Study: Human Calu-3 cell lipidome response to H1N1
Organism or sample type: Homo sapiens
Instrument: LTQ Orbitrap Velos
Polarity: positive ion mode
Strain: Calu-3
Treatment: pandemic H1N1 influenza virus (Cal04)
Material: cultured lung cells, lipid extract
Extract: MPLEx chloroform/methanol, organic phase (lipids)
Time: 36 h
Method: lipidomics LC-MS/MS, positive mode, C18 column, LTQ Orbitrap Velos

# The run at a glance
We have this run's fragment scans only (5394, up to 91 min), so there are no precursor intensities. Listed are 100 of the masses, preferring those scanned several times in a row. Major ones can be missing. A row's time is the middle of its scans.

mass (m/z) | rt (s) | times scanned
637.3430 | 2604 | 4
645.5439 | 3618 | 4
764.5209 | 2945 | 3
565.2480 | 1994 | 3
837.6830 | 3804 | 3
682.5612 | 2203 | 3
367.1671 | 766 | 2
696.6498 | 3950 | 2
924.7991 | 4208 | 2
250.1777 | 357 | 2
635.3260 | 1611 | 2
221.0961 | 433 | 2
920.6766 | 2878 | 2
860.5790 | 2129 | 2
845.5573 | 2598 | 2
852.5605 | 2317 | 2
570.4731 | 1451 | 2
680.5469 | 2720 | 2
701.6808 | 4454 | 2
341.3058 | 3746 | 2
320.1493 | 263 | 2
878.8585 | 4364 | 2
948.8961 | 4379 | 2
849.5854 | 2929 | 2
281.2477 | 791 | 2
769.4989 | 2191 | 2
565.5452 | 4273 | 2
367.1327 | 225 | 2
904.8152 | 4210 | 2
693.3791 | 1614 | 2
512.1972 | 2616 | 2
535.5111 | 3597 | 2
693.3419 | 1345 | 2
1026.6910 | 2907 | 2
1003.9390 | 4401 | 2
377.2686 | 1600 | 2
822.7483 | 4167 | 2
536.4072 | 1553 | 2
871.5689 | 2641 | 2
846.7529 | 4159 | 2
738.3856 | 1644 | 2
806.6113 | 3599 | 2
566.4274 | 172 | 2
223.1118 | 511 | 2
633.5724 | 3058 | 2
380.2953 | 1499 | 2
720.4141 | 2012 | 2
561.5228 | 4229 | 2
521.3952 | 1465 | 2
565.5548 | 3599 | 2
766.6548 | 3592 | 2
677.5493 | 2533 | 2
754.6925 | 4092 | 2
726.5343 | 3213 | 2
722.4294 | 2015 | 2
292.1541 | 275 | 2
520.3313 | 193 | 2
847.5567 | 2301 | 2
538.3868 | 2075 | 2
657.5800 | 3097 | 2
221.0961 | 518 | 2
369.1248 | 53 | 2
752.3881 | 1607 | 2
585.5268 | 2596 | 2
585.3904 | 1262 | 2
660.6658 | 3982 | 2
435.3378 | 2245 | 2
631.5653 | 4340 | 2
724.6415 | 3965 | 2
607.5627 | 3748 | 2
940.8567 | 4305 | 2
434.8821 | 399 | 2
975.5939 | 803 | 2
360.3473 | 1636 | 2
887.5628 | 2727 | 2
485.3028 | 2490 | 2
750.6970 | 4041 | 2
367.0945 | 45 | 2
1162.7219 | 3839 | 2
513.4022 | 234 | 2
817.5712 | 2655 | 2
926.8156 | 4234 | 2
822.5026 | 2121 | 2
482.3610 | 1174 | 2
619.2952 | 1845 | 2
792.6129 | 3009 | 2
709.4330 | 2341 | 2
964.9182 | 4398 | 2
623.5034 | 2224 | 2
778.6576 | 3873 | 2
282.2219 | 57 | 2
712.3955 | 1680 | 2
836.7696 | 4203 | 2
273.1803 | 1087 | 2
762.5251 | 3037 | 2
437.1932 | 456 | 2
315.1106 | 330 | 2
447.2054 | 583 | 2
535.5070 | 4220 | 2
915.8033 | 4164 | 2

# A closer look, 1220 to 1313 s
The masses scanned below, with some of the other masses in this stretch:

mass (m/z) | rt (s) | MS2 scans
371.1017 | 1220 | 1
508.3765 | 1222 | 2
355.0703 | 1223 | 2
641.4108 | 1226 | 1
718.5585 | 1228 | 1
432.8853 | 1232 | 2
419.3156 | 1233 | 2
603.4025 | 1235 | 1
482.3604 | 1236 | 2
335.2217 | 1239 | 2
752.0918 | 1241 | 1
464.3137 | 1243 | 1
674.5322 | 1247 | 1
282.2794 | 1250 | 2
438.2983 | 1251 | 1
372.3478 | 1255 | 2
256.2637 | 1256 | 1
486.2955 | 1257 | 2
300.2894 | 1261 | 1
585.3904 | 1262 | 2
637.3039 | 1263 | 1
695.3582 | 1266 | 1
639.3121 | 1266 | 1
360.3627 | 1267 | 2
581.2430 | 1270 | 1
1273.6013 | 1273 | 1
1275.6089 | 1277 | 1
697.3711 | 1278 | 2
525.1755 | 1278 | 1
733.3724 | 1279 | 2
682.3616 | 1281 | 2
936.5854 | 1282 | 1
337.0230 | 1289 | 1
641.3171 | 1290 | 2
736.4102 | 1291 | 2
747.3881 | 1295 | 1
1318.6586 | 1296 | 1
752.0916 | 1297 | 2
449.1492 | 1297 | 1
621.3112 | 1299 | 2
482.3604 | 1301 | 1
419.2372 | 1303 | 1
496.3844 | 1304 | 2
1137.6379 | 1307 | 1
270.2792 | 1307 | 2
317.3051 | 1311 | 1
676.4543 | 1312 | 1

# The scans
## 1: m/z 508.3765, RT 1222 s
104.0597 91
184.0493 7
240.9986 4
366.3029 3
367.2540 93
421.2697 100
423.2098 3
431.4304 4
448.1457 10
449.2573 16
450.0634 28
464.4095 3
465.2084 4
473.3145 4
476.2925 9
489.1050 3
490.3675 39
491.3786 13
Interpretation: Tentative composition C26H55NO6P+.

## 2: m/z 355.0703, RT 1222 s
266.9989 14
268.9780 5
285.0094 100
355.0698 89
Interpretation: Likely siloxane background ion.

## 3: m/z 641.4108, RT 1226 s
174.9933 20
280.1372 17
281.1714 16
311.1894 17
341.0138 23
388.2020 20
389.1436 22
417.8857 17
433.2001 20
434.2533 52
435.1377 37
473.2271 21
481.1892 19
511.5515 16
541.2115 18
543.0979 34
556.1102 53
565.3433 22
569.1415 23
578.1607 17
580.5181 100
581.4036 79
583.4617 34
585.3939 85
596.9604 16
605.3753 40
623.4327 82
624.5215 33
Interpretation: Tentative composition C31H61O13+. This ion alone may not settle the call.

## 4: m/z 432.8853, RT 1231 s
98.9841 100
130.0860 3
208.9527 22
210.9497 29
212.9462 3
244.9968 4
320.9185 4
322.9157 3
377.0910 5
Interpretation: Likely inorganic or metal-containing ion.

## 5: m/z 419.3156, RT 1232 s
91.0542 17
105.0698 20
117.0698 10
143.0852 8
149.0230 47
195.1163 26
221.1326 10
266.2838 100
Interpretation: Likely formula C26H42O4 ([M+H]+, ion C26H43O4+). Likely class: Benzene and substituted derivatives.
Structure candidates for C26H42O4 [M+H]+, most likely first: 0.18 Diisononyl phthalate, CC(C)CCCCCCOC(=O)c1ccccc1C(=O)OCCCCCCC(C)C; 0.05 2-octadecoxycarbonylbenzoic acid, CCCCCCCCCCCCCCCCCCOC(=O)c1ccccc1C(=O)O; 0.04 Octyl decyl phthalate, CCCCCCCCCCOC(=O)c1ccccc1C(=O)OCCCCCCCC; 0.03 2-(16-methylheptadecoxycarbonyl)benzoic acid, CC(C)CCCCCCCCCCCCCCCOC(=O)c1ccccc1C(=O)O; 0.70 none of these
Annotated peaks: 221.1326 C17H17+; 195.1163 C15H15+; 149.0230 C8H5O3+; 143.0852 C11H11+; 117.0698 C9H9+; 105.0698 C8H9+; 91.0542 C7H7+

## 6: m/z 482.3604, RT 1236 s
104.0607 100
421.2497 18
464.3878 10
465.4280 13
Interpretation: Ion formula C24H53NO6P+; adduct and structure open. A better scan would help confirm this.

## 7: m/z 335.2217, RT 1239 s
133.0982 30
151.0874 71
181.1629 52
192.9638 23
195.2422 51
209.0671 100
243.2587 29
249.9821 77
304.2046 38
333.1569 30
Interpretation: Ion formula C20H31O4+; adduct and structure open. A better scan would help confirm this.

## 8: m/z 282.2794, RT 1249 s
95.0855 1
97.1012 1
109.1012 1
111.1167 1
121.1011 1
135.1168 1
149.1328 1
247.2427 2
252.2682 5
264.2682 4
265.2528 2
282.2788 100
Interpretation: Ion formula C18H36NO+; adduct and structure open.
Annotated peaks: 282.2788 precursor; 265.2528 C18H33O+ (NH3 lost); 264.2682 C18H34N+ (H2O lost); 252.2682 C17H34N+ (CH2O lost); 247.2427 C18H31+ (H2O + NH3 lost); 149.1328 C11H17+; 135.1168 C10H15+; 121.1011 C9H13+; 111.1167 C8H15+; 109.1012 C8H13+; 97.1012 C7H13+; 95.0855 C7H11+

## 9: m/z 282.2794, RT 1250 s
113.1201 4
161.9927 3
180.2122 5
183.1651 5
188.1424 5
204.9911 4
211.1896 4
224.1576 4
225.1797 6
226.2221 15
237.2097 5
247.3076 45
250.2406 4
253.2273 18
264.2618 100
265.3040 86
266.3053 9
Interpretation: Tentative composition C18H36NO+.

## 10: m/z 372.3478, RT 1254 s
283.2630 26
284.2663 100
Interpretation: Tentative composition C22H46NO3+. Some main peaks are unassigned, so the spectrum may be mixed.

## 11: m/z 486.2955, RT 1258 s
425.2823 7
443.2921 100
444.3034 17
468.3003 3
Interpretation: Ion formula C23H46NNaO6P+; adduct and structure open. A better scan would help confirm this.

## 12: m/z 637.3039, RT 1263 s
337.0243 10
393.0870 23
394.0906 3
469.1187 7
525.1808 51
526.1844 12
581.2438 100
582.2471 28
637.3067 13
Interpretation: Tentative composition C33H51O8P2+.
Structure candidates for C33H50O8P2 [M+H]+, most likely first: 0.29 CC(C)(C)c1ccc(OP2(=O)OCC3(CO2)COP(=O)(Oc2ccc(C(C)(C)C)cc2C(C)(C)C)OC3)c(C(C)(C)C)c1; 0.71 none of these
Annotated peaks: 637.3067 precursor; 581.2438 C29H43O8P2+ (C4H8 lost); 525.1808 C25H35O8P2+; 469.1187 C21H27O8P2+; 393.0870 C15H23O8P2+

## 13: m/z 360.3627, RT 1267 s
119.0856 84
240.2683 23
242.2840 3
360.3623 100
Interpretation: Tentatively (4-ethylphenyl)methyl-dimethyl-tetradecylazanium, CCCCCCCCCCCCCC[N+](C)(C)Cc1ccc(CC)cc1 or a related isomer (C25H46N, [M]+). Likely class: Benzene and substituted derivatives.
Structure candidates for C25H46N [M]+, most likely first: 0.37 (4-ethylphenyl)methyl-dimethyl-tetradecylazanium, CCCCCCCCCCCCCC[N+](C)(C)Cc1ccc(CC)cc1; 0.63 none of these
Annotated peaks: 360.3623 precursor; 242.2840 C16H36N+; 240.2683 C16H34N+; 119.0856 C9H11+

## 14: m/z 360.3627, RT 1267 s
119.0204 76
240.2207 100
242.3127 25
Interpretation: Ion formula C25H46N+; adduct and structure open. A better scan would help confirm this.

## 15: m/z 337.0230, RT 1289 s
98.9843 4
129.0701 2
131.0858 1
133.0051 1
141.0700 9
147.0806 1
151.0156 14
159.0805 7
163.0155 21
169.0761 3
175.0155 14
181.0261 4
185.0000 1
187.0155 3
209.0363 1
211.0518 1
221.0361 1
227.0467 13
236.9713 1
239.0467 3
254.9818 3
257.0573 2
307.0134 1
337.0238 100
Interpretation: Reads as calcium adduct ion (CaC13H13O8+).

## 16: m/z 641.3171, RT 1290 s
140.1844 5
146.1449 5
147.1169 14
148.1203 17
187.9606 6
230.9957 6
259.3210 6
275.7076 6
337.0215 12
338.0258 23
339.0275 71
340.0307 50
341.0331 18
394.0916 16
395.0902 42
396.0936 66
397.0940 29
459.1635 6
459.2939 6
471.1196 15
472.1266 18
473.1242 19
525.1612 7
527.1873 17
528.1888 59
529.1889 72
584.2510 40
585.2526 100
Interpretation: Precursor loses C4H8 to 585.2526. Fragments with one fitting formula: 147.1169 C11H15+.

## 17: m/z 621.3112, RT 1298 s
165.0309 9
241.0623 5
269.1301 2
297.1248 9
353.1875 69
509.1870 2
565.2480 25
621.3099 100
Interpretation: Tentative composition C33H51O7P2+.
Structure candidates for C33H50O7P2 [M+H]+, most likely first: 0.14 CC(C)(C)c1ccc(OP2(=O)OCC3(CO2)COP(=O)(c2ccc(C(C)(C)C)cc2C(C)(C)C)OC3)c(C(C)(C)C)c1 (in silico); 0.86 none of these
Annotated peaks: 621.3099 precursor; 565.2480 C29H43O7P2+ (C4H8 lost); 353.1875 C19H30O4P+; 297.1248 C15H22O4P+; 241.0623 C11H14O4P+; 165.0309 C5H10O4P+

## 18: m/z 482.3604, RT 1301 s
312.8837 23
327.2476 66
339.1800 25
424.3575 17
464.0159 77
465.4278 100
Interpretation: Ion formula C24H53NO6P+; adduct and structure open. A better scan would help confirm this.

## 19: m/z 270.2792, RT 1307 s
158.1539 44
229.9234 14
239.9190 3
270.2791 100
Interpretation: Likely formula C17H35NO ([M+H]+, ion C17H36NO+).
Structure candidates for C17H35NO [M+H]+, most likely first: 0.12 N-octylnonanamide, CCCCCCCCNC(=O)CCCCCCCC; 0.88 none of these
Annotated peaks: 270.2791 precursor; 158.1539 C9H20NO+

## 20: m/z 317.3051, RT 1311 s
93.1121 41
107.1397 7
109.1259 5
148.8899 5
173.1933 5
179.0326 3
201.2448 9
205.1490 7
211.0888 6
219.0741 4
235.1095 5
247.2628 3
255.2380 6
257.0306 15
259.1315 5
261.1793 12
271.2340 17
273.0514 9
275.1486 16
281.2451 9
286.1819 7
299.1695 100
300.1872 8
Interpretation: Tentative composition C19H41O3+. Some main peaks are unassigned, so the spectrum may be mixed.

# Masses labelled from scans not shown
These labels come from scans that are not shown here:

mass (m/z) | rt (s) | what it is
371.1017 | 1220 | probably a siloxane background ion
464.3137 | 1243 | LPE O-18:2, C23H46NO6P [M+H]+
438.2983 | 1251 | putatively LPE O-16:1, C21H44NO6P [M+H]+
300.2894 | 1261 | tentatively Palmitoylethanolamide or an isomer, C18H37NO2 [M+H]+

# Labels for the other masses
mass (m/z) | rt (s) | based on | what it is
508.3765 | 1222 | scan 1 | tentatively C26H55NO6P+
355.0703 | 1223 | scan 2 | probably a siloxane background ion
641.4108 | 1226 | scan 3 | tentatively C31H61O13+
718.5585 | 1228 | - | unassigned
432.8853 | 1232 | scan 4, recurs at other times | probably an inorganic or metal-containing ion (perhaps background, or a peak's tail)
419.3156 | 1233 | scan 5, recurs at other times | probably C26H42O4 [M+H]+ (perhaps background, or a peak's tail)
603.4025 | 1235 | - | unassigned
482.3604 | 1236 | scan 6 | probably C24H53NO6P+
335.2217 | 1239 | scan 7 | probably C20H31O4+
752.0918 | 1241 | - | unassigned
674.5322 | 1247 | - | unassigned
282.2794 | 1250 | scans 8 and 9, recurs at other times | C18H36NO+ (perhaps background, or a peak's tail)
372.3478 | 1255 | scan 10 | tentatively C22H46NO3+ (the spectrum may be mixed)
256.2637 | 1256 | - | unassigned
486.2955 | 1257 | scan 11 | probably C23H46NNaO6P+
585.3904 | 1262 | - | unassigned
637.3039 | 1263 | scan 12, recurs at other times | tentatively C33H51O8P2+ (perhaps background, or a peak's tail)
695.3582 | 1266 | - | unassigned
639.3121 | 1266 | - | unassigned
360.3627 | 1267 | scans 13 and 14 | tentatively (4-ethylphenyl)methyl-dimethyl-tetradecylazanium or an isomer, C25H46N [M]+, usually a lab contaminant
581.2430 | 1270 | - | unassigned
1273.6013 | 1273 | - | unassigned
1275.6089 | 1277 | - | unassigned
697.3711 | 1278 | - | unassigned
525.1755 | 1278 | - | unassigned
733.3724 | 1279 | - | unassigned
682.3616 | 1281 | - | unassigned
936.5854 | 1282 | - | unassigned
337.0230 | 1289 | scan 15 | probably a calcium adduct ion
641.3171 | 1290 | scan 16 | unassigned
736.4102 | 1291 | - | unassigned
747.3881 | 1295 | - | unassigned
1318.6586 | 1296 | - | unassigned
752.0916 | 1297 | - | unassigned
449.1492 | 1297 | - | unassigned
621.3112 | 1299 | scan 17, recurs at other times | tentatively C33H51O7P2+ (perhaps background, or a peak's tail)
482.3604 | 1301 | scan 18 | probably C24H53NO6P+
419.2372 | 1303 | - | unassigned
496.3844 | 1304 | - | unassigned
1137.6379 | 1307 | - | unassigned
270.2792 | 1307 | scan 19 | probably C17H35NO [M+H]+
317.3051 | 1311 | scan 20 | tentatively C19H41O3+ (the spectrum may be mixed)
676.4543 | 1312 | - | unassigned